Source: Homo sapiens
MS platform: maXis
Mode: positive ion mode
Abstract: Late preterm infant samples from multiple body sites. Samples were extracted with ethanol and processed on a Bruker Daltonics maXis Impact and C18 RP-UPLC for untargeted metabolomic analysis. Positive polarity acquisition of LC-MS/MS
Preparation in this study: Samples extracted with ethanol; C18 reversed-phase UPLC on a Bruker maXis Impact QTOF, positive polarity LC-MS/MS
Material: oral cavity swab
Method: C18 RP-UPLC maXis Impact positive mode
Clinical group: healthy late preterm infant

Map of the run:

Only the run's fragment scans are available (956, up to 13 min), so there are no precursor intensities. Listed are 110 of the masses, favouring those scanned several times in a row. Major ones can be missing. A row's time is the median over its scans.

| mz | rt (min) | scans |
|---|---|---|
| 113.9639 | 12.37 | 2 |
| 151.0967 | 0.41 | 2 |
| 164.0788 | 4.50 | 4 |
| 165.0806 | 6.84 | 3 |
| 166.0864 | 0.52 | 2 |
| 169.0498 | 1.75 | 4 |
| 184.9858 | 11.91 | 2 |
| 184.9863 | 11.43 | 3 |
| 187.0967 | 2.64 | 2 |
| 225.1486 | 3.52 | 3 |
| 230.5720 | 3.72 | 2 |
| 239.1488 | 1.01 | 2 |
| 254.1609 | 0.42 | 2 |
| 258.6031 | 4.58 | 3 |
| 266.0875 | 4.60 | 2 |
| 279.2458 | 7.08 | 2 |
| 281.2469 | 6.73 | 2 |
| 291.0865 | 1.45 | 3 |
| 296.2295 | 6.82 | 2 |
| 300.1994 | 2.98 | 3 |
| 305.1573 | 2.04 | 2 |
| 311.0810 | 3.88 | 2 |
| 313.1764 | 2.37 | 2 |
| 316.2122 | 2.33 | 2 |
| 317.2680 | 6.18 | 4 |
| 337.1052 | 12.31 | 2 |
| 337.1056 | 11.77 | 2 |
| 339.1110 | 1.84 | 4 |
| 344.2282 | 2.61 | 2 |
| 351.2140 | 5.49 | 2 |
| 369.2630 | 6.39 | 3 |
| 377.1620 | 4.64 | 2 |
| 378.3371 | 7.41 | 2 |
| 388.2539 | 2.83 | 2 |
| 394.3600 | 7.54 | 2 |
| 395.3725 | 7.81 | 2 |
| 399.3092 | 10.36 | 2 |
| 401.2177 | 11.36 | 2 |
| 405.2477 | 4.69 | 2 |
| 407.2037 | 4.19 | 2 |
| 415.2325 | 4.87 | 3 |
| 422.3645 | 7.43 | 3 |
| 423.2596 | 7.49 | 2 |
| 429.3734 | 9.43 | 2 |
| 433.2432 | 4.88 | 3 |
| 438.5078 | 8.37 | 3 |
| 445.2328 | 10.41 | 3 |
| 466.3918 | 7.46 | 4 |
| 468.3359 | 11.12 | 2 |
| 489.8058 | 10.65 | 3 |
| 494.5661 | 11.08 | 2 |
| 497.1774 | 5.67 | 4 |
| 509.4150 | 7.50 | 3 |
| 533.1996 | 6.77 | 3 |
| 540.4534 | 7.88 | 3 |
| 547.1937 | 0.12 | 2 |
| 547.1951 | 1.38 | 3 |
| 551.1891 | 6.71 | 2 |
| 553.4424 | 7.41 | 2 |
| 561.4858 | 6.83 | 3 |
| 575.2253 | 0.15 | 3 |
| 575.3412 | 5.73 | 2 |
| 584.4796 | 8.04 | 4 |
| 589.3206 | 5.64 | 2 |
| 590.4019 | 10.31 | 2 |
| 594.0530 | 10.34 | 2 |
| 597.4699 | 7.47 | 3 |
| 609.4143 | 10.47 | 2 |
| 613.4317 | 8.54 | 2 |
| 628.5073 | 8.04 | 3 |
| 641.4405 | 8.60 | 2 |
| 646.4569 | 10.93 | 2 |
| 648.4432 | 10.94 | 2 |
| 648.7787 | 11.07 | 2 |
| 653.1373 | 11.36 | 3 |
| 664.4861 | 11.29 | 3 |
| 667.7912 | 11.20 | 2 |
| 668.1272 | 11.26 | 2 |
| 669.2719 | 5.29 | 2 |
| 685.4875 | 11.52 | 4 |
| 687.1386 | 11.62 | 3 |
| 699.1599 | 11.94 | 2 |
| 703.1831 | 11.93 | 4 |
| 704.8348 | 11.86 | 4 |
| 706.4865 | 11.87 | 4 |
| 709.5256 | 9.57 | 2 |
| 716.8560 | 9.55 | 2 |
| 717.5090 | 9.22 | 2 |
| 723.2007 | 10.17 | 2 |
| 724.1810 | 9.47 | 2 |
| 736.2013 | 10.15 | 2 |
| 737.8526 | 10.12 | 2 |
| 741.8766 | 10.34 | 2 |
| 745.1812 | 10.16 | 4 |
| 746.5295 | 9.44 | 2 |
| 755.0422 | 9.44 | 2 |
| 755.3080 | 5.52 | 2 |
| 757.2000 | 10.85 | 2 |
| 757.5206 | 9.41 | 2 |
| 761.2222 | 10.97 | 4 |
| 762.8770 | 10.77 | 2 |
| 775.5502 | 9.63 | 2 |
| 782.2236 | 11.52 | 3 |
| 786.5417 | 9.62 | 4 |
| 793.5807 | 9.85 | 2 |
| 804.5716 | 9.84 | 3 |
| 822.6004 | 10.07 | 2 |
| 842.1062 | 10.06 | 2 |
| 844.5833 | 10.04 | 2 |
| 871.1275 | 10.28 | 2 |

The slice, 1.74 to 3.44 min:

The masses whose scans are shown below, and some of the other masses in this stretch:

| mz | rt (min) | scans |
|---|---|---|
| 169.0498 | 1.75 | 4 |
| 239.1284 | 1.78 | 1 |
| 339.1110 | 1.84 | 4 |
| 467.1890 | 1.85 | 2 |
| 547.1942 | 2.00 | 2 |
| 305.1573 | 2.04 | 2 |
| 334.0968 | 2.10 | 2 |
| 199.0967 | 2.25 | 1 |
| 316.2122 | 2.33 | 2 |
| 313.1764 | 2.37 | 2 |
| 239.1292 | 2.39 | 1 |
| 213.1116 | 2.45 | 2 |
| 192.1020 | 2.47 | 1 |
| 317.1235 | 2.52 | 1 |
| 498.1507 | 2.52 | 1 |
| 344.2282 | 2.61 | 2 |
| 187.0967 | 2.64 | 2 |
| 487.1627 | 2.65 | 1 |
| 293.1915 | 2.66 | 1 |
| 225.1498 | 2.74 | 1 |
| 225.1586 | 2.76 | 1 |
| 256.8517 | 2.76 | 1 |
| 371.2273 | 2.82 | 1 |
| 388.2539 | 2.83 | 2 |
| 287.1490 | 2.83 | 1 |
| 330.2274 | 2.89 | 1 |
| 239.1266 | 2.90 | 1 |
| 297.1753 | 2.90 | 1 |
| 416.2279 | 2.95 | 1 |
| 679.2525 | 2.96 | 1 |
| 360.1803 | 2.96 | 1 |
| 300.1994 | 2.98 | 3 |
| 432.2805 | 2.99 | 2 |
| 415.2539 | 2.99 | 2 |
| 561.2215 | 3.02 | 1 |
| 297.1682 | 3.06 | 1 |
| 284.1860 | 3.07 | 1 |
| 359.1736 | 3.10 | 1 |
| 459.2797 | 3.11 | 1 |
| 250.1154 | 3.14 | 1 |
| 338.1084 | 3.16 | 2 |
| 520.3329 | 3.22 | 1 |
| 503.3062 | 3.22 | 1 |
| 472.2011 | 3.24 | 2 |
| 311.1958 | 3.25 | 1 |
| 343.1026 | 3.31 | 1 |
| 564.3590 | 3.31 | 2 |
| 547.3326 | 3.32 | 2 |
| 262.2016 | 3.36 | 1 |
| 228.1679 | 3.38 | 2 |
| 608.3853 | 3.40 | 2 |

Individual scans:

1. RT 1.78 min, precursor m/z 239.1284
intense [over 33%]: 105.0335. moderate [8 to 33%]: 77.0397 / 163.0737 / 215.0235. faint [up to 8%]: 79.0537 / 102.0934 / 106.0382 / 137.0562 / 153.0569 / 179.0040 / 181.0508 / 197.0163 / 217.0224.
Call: Ion C13H19O4+, likely [M+H]+ of C13H18O4; structure open. This scan alone may not settle the call.
Possible structures for C13H18O4 [M+H]+ (probability): 1-(2-hydroxypropoxy)propan-2-yl benzoate, CC(O)COCC(C)OC(=O)c1ccccc1 0.11; 3-(3-hydroxypropoxy)propyl benzoate, O=C(OCCCOCCCO)c1ccccc1 0.08; 2-(2-hydroxypropoxy)propyl benzoate, CC(O)COC(C)COC(=O)c1ccccc1 0.07; 1-(1-hydroxypropan-2-yloxy)propan-2-yl benzoate, CC(CO)OCC(C)OC(=O)c1ccccc1 0.05; 2-(1-hydroxypropan-2-yloxy)propyl benzoate, CC(CO)OC(C)COC(=O)c1ccccc1 0.04; not listed 0.65
Peak formulas, by exact mass: 77.0397 = C6H5+ (C7H14O4 lost); 79.0537 = C6H7+ (C7H12O4 lost); 105.0335 = C7H5O+ (C6H14O3 lost); 181.0508 = C9H9O4+ (C4H10 lost)

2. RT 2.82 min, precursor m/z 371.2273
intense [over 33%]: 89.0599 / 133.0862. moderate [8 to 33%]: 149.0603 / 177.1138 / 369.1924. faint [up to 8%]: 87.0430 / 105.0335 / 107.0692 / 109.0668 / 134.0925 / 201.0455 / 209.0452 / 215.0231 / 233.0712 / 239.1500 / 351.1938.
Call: Likely Octaethylene glycol, OCCOCCOCCOCCOCCOCCOCCOCCO (C16H34O9, [M+H]+).
Possible structures for C16H34O9 [M+H]+ (probability): Octaethylene glycol, OCCOCCOCCOCCOCCOCCOCCOCCO 0.90; not listed 0.10
Peak formulas, by exact mass: 89.0599 = C4H9O2+ (piece *CCOCCO); 105.0335 = C7H5O+; 133.0862 = C6H13O3+ (piece *CCOCCOCCO); 149.0603 = C9H9O2+

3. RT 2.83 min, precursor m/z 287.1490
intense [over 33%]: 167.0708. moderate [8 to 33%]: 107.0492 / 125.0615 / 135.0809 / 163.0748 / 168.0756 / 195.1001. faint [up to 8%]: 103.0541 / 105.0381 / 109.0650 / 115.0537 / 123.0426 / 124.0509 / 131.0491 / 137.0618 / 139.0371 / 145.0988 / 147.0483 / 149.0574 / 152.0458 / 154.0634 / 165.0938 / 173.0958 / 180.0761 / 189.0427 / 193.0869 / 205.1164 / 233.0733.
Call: Tentatively COc1cc(CCCO)cc(OC)c1OC(CO)CO (C14H22O6, [M+H]+). This scan alone may not settle the call.
Possible structures for C14H22O6 [M+H]+ (probability): COc1cc(CCCO)cc(OC)c1OC(CO)CO 0.62; not listed 0.38
Peak formulas, by exact mass: 103.0541 = C8H7+; 107.0492 = C7H7O+ (C7H16O5 lost); 109.0650 = C7H9O+ (C7H14O5 lost); 115.0537 = C9H7+; 131.0491 = C9H7O+; 135.0809 = C9H11O+ (C5H12O5 lost); 167.0708 = C9H11O3+ (C5H12O3 lost); 173.0958 = C12H13O+; 193.0869 = C11H13O3+

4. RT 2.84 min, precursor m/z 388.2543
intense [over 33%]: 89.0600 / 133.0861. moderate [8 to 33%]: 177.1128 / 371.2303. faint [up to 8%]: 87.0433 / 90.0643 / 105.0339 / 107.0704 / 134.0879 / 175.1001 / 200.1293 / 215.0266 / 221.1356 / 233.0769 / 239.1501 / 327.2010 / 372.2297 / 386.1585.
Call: Comes out with scan 2, and together they fit one molecule, C16H34O9, as [M+H]+ there and [M+NH4]+ here. Likely Octaethylene glycol, OCCOCCOCCOCCOCCOCCOCCOCCO (C16H34O9, [M+NH4]+). Class: Organooxygen compounds.
Possible structures for C16H34O9 [M+NH4]+ (probability): Octaethylene glycol, OCCOCCOCCOCCOCCOCCOCCOCCO 0.89; not listed 0.11
Peak formulas, by exact mass: 87.0433 = C4H7O2+; 89.0600 = C4H9O2+ (piece *CCOCCO); 105.0339 = C7H5O+; 133.0861 = C6H13O3+ (piece *CCOCCOCCO); 177.1128 = C8H17O4+ (piece *CCOCCOCCOCCO); 200.1293 = C10H18NO3+; 371.2303 = C16H35O9+ (NH3 lost)

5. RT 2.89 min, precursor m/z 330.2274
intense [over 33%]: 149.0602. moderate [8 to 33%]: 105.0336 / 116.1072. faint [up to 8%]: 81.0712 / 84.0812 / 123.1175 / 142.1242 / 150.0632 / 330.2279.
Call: Tentative composition C17H32NO5+. The call may need more than this one scan.
Peak formulas, by exact mass: 105.0336 = C7H5O+; 123.1175 = C9H15+; 149.0602 = C9H9O2+; 330.2279 = precursor

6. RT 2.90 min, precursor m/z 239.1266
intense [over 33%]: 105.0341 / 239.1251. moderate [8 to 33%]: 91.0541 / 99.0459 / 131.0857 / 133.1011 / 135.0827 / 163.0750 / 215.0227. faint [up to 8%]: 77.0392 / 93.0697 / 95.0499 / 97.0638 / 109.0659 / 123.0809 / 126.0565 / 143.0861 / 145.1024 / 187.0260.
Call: Ion C13H19O4+, likely [M+H]+ of C13H18O4; structure open. This scan alone may not settle the call.
Possible structures for C13H18O4 [M+H]+ (probability): 1-(2-hydroxypropoxy)propan-2-yl benzoate, CC(O)COCC(C)OC(=O)c1ccccc1 0.10; 3-(3-hydroxypropoxy)propyl benzoate, O=C(OCCCOCCCO)c1ccccc1 0.08; 2-(2-hydroxypropoxy)propyl benzoate, CC(O)COC(C)COC(=O)c1ccccc1 0.06; 1-(1-hydroxypropan-2-yloxy)propan-2-yl benzoate, CC(CO)OCC(C)OC(=O)c1ccccc1 0.04; 2-(1-hydroxypropan-2-yloxy)propyl benzoate, CC(CO)OC(C)COC(=O)c1ccccc1 0.03; not listed 0.69
Peak formulas, by exact mass: 77.0392 = C6H5+ (C7H14O4 lost); 91.0541 = C7H7+ (C6H12O4 lost); 93.0697 = C7H9+ (C6H10O4 lost); 95.0499 = C6H7O+ (C7H12O3 lost); 105.0341 = C7H5O+ (C6H14O3 lost); 109.0659 = C7H9O+ (C6H10O3 lost); 123.0809 = C8H11O+ (C5H8O3 lost); 131.0857 = C10H11+ (C3H8O4 lost); 133.1011 = C10H13+ (C3H6O4 lost); 143.0861 = C11H11+; 145.1024 = C11H13+ (C2H6O4 lost); 163.0750 = C10H11O2+ (C3H8O2 lost)

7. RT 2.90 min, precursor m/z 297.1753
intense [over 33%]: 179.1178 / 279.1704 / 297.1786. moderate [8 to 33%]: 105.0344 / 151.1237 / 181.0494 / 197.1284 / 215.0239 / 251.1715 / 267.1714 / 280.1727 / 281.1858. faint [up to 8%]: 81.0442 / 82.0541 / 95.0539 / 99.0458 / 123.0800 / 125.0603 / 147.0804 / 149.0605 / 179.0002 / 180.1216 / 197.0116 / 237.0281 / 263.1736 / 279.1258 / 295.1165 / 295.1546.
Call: By mass alone: 151.1237 C9H15N2+. Formula: undetermined. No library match.

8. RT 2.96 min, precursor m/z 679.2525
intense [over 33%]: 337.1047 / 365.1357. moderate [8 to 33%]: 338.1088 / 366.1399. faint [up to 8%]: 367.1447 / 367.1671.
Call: Ranked ion formulas (unconfirmed): C38H40NaO10+ 0.21. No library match.

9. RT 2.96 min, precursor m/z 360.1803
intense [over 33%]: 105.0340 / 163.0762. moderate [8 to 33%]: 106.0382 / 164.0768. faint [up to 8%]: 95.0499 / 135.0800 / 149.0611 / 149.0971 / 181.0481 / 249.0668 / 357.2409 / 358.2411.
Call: Tentatively Di(propylene glycol) dibenzoate, CC(COCC(C)OC(=O)c1ccccc1)OC(=O)c1ccccc1 (C20H22O5, [M+NH4]+). Class: Benzene and substituted derivatives.
Possible structures for C20H22O5 [M+NH4]+ (probability): Di(propylene glycol) dibenzoate, CC(COCC(C)OC(=O)c1ccccc1)OC(=O)c1ccccc1 0.62; 2-(2-benzoyloxypropoxy)propyl benzoate, CC(COC(=O)c1ccccc1)OCC(C)OC(=O)c1ccccc1 0.14; 2-(1-benzoyloxypropan-2-yloxy)propyl benzoate, CC(COC(=O)c1ccccc1)OC(C)COC(=O)c1ccccc1 0.06; 3-(3-benzoyloxypropoxy)propyl benzoate, O=C(OCCCOCCCOC(=O)c1ccccc1)c1ccccc1 0.04; not listed 0.14
Peak formulas, by exact mass: 105.0340 = C7H5O+; 163.0762 = C10H11O2+ (C10H15NO3 lost)

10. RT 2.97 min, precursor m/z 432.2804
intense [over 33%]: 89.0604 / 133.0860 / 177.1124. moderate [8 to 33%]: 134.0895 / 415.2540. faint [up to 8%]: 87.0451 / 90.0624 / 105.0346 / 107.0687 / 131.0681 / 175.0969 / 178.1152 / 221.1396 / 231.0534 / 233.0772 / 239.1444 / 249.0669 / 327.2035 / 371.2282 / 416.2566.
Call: Likely Nonaethylene glycol, OCCOCCOCCOCCOCCOCCOCCOCCOCCO (C18H38O10, [M+NH4]+). Class: Organooxygen compounds.
Possible structures for C18H38O10 [M+NH4]+ (probability): Nonaethylene glycol, OCCOCCOCCOCCOCCOCCOCCOCCOCCO 0.86; not listed 0.14
Peak formulas, by exact mass: 87.0451 = C4H7O2+; 89.0604 = C4H9O2+ (piece *CCOCCO); 133.0860 = C6H13O3+ (piece *CCOCCOCCO); 177.1124 = C8H17O4+ (piece *CCOCCOCCOCCO); 221.1396 = C10H21O5+ (piece *CCOCCOCCOCCOCCO); 371.2282 = C16H35O9+ (piece *OCCOCCOCCOCCOCCOCCOCCOCCO); 415.2540 = C18H39O10+ (NH3 lost)

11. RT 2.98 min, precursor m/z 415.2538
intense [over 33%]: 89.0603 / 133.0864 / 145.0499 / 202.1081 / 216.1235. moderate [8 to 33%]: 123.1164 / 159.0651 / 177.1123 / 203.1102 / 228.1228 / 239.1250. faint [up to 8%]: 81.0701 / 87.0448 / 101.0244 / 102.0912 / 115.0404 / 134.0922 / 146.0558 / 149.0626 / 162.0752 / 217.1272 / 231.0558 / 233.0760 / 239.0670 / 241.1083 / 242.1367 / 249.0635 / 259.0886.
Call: Elutes with scan 10, and the two masses fit one molecule, C18H38O10, as [M+NH4]+ there and [M+H]+ here. The ion is then C18H39O10+.
Peak formulas, by exact mass: 81.0701 = C6H9+; 89.0603 = C4H9O2+; 123.1164 = C9H15+; 133.0864 = C6H13O3+; 145.0499 = C6H9O4+; 159.0651 = C7H11O4+; 177.1123 = C8H17O4+

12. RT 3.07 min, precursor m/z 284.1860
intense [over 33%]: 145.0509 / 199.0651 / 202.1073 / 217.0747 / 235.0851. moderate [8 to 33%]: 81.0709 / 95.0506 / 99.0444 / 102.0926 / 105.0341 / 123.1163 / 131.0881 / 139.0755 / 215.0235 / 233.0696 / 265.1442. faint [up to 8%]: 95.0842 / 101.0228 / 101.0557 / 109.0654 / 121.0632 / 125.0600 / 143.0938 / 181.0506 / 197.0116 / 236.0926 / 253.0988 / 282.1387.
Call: Tentative composition C15H26NO4+. This ion alone may not settle the call. Much of the strong signal is not assigned to this ion.

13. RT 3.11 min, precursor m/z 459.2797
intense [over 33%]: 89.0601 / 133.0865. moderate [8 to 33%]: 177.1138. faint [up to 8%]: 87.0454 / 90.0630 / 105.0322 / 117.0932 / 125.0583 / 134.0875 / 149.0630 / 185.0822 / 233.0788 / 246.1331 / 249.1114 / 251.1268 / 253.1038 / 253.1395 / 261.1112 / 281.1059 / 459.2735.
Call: Likely decaethylene glycol, OCCOCCOCCOCCOCCOCCOCCOCCOCCOCCO (C20H42O11, [M+H]+). This scan alone may not settle the call.
Possible structures for C20H42O11 [M+H]+ (probability): decaethylene glycol, OCCOCCOCCOCCOCCOCCOCCOCCOCCOCCO 0.76; not listed 0.24
Peak formulas, by exact mass: 89.0601 = C4H9O2+ (piece *CCOCCO); 133.0865 = C6H13O3+ (piece *CCOCCOCCO); 249.1114 = C14H17O4+; 251.1268 = C14H19O4+

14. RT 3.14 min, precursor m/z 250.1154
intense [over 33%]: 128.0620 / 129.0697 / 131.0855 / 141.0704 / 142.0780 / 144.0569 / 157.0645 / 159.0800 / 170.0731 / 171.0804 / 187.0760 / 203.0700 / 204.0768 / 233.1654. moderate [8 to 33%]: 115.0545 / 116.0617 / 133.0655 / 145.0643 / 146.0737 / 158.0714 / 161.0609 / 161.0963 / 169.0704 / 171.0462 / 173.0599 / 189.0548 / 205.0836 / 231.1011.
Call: Ion formula C14H17O4+; adduct and structure open. What was isolated is the M+1 isotope of that ion.

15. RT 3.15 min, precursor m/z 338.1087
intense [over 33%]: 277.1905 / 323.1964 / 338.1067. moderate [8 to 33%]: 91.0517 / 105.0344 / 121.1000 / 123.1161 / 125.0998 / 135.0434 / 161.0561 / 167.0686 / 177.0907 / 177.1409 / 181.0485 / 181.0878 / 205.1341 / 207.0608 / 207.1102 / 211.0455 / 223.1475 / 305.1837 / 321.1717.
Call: Tentative composition C18H18NaO5+. What was isolated is the M+1 isotope of that ion.

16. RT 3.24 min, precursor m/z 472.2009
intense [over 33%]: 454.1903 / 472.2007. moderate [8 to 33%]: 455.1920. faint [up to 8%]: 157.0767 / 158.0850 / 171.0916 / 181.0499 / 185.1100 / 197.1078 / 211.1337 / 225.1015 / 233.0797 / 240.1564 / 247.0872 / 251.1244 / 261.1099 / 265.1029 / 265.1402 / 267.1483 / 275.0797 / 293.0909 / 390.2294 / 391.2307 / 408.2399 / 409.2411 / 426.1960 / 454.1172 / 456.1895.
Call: Losses from the precursor: H2O to 454.1903. By mass alone: 171.0916 C11H11N2+. Formula: undetermined. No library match.

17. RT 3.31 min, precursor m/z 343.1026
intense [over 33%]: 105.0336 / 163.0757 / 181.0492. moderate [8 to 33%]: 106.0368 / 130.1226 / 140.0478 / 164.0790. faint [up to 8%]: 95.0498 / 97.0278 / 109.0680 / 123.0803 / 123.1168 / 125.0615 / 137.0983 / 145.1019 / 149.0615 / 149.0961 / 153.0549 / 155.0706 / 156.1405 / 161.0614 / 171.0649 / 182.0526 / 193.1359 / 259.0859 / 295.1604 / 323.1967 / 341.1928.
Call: Tentatively COc1cc(C(=O)OCC2OC(O)C(O)C(O)C2O)cc(OC)c1O or a related isomer (C15H20O10, [M+H-H2O]+). This scan alone may not settle the call.
Possible structures for C15H20O10 [M+H-H2O]+ (probability): COc1cc(C(=O)OCC2OC(O)C(O)C(O)C2O)cc(OC)c1O 0.24; Benzoic acid + 1O, 2MeO, O-Hex, COc1cc(C(=O)OC2OC(CO)C(O)C(O)C2O)cc(OC)c1O 0.07; COc1cc(C(=O)OC2C(O)OC(CO)C(O)C2O)cc(OC)c1O 0.04; COc1cc(C(=O)OC2C(O)C(O)OC(CO)C2O)cc(OC)c1O (in silico) 0.03; not listed 0.62
Peak formulas, by exact mass: 97.0278 = C5H5O2+; 105.0336 = C7H5O+; 153.0549 = C8H9O3+ (C7H10O6 lost); 163.0757 = C10H11O2+ (C5H8O7 lost); 171.0649 = C8H11O4+ (C7H8O5 lost); 181.0492 = C9H9O4+ (C6H10O5 lost)

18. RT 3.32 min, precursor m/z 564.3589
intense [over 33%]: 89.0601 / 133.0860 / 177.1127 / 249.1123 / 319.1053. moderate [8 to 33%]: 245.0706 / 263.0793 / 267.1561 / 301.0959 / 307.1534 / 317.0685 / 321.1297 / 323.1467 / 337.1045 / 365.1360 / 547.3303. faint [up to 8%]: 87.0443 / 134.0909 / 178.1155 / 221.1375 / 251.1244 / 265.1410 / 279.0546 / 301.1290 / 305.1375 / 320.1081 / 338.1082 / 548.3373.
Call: Likely dodecaethylene glycol, OCCOCCOCCOCCOCCOCCOCCOCCOCCOCCOCCOCCO (C24H50O13, [M+NH4]+). Class: Organooxygen compounds.
Possible structures for C24H50O13 [M+NH4]+ (probability): dodecaethylene glycol, OCCOCCOCCOCCOCCOCCOCCOCCOCCOCCOCCOCCO 0.81; not listed 0.19
Peak formulas, by exact mass: 87.0443 = C4H7O2+; 89.0601 = C4H9O2+ (piece *CCOCCO); 133.0860 = C6H13O3+ (piece *CCOCCOCCO); 177.1127 = C8H17O4+ (piece *CCOCCOCCOCCO); 221.1375 = C10H21O5+ (piece *CCOCCOCCOCCOCCO); 249.1123 = C14H17O4+; 301.1290 = C14H21O7+; 305.1375 = C17H21O5+; 307.1534 = C17H23O5+; 547.3303 = C24H51O13+ (NH3 lost)

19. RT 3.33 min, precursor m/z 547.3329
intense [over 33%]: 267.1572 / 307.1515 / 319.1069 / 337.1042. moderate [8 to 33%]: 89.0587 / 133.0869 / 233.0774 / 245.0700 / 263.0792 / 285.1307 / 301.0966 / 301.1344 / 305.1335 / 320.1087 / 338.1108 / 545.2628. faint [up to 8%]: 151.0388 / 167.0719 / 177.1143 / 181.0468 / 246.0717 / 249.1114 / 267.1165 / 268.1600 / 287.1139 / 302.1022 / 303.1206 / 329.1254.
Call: Comes out with scan 18, and together they fit one molecule, C24H50O13, as [M+NH4]+ there and [M+H]+ here. The ion is then C24H51O13+.

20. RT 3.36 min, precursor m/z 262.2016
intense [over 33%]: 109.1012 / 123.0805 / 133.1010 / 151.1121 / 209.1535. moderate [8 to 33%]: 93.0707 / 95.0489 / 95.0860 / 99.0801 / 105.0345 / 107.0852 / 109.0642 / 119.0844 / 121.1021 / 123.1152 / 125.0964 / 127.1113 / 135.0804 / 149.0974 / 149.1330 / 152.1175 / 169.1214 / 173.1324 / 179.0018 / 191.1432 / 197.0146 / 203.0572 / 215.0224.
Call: Ion C13H28NO4+, likely [M+NH4]+ of C13H24O4; structure open.
Peak formulas, by exact mass: 93.0707 = C7H9+; 95.0489 = C6H7O+; 95.0860 = C7H11+; 99.0801 = C6H11O+ (C7H17NO3 lost); 105.0345 = C7H5O+; 107.0852 = C8H11+; 109.0642 = C7H9O+; 109.1012 = C8H13+; 121.1021 = C9H13+; 123.0805 = C8H11O+; 125.0964 = C8H13O+; 127.1113 = C8H15O+ (C5H13NO3 lost); 133.1010 = C10H13+; 135.0804 = C9H11O+; 149.1330 = C11H17+; 151.1121 = C10H15O+; 169.1214 = C10H17O2+; 173.1324 = C13H17+; 191.1432 = C13H19O+; 209.1535 = C13H21O2+ (2 H2O + NH3 lost)

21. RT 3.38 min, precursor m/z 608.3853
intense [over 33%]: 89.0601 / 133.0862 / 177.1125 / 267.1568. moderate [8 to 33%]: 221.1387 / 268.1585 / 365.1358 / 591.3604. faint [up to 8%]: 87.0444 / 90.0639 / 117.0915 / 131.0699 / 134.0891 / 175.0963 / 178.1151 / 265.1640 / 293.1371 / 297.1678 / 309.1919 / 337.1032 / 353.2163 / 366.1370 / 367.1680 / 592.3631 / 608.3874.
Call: Likely HO-PEG13-OH, OCCOCCOCCOCCOCCOCCOCCOCCOCCOCCOCCOCCOCCO (C26H54O14, [M+NH4]+). Class: Organooxygen compounds.
Possible structures for C26H54O14 [M+NH4]+ (probability): HO-PEG13-OH, OCCOCCOCCOCCOCCOCCOCCOCCOCCOCCOCCOCCOCCO 0.72; not listed 0.28
Peak formulas, by exact mass: 87.0444 = C4H7O2+; 89.0601 = C4H9O2+ (piece *CCOCCO); 131.0699 = C6H11O3+; 133.0862 = C6H13O3+ (piece *CCOCCOCCO); 175.0963 = C8H15O4+; 177.1125 = C8H17O4+ (piece *CCOCCOCCOCCO); 221.1387 = C10H21O5+ (piece *CCOCCOCCOCCOCCO); 591.3604 = C26H55O14+ (NH3 lost); 608.3874 = precursor

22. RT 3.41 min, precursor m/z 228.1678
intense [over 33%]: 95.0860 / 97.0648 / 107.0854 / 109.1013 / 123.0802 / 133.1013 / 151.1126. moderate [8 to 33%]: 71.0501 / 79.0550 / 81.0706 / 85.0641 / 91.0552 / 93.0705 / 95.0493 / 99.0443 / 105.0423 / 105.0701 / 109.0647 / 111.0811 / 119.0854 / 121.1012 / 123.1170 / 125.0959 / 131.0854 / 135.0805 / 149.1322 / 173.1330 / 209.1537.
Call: Ion C13H23O3+, likely [M+H]+ of C13H22O3; structure open. What was isolated is the M+1 isotope of that ion.

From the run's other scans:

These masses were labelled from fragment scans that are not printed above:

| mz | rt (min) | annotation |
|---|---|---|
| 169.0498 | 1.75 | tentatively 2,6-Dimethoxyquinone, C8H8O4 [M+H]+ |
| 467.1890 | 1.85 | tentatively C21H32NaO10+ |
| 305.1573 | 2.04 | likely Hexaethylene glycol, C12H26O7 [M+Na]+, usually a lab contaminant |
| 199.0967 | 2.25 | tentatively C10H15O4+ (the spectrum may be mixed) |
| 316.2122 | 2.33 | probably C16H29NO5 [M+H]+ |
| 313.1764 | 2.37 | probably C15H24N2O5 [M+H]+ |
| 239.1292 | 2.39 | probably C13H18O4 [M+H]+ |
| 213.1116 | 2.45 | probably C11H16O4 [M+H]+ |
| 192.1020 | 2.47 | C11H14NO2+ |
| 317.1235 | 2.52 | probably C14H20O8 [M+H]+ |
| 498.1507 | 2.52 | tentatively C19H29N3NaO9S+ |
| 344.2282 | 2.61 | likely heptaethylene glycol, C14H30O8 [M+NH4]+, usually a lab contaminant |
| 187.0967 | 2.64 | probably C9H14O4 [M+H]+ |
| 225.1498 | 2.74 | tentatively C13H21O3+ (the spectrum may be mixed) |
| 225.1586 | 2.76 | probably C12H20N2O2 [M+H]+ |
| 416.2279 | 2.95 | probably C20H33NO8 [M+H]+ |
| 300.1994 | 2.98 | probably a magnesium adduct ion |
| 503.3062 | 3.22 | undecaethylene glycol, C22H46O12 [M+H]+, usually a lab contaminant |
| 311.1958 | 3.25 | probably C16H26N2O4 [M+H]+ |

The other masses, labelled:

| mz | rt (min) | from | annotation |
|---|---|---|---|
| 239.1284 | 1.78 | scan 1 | probably C13H18O4 [M+H]+ |
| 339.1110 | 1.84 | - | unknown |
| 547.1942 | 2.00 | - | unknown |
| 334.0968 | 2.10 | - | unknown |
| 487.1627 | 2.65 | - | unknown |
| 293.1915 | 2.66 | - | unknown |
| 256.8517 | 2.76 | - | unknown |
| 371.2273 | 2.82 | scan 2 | likely Octaethylene glycol, C16H34O9 [M+H]+, usually a lab contaminant |
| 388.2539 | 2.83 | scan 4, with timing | probably [M+NH4]+ of the molecule that gives 371.2273 (likely Octaethylene glycol), usually a lab contaminant |
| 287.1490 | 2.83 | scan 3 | tentatively COc1cc(CCCO)cc(OC)c1OC(CO)CO, C14H22O6 [M+H]+ |
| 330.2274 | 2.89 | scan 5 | tentatively C17H32NO5+ |
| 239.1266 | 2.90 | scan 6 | probably C13H18O4 [M+H]+ |
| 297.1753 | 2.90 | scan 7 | unknown |
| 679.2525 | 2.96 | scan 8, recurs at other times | unknown (perhaps background, or a peak's tail) |
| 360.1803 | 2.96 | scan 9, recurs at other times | tentatively Di(propylene glycol) dibenzoate, C20H22O5 [M+NH4]+, usually a lab contaminant (perhaps background, or a peak's tail) |
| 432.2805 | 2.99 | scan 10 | likely Nonaethylene glycol, C18H38O10 [M+NH4]+, usually a lab contaminant |
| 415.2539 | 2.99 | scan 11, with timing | probably [M+H]+ of the molecule that gives 432.2805 (likely Nonaethylene glycol), usually a lab contaminant |
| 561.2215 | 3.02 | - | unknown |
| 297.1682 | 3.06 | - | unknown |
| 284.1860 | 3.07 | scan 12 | tentatively C15H26NO4+ (the spectrum may be mixed) |
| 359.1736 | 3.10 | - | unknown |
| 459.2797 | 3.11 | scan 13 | likely decaethylene glycol, C20H42O11 [M+H]+, usually a lab contaminant |
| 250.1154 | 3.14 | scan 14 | perhaps an isotope peak of C14H17O4+ |
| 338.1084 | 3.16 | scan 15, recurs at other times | perhaps an isotope peak of C18H18NaO5+ (perhaps background, or a peak's tail) |
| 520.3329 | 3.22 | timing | probably [M+NH4]+ of the molecule that gives 503.3062 (undecaethylene glycol), usually a lab contaminant |
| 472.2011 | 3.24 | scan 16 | unknown |
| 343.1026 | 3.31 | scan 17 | tentatively COc1cc(C(=O)OCC2OC(O)C(O)C(O)C2O)cc(OC)c1O or an isomer, C15H20O10 [M+H-H2O]+ |
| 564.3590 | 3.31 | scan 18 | likely dodecaethylene glycol, C24H50O13 [M+NH4]+, usually a lab contaminant |
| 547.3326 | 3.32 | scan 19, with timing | probably [M+H]+ of the molecule that gives 564.3590 (likely dodecaethylene glycol), usually a lab contaminant |
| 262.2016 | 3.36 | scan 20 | probably C13H24O4 [M+NH4]+ |
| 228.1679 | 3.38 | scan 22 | perhaps an isotope peak of C13H23O3+ |
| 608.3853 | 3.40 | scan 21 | likely HO-PEG13-OH, C26H54O14 [M+NH4]+, usually a lab contaminant |

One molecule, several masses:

- At 2.82 min, 2 masses probably come from one molecule, likely Octaethylene glycol (C16H34O9), usually a lab contaminant: 371.2273 [M+H]+ and 388.2539 [M+NH4]+.
- At 2.99 min, 2 masses probably come from one molecule, likely Nonaethylene glycol (C18H38O10), usually a lab contaminant: 432.2805 [M+NH4]+ and 415.2539 [M+H]+.
- At 3.22 min, 2 masses probably come from one molecule, undecaethylene glycol (C22H46O12), usually a lab contaminant: 503.3062 [M+H]+ and 520.3329 [M+NH4]+.
- At 3.31 min, 2 masses probably come from one molecule, likely dodecaethylene glycol (C24H50O13), usually a lab contaminant: 564.3590 [M+NH4]+ and 547.3326 [M+H]+.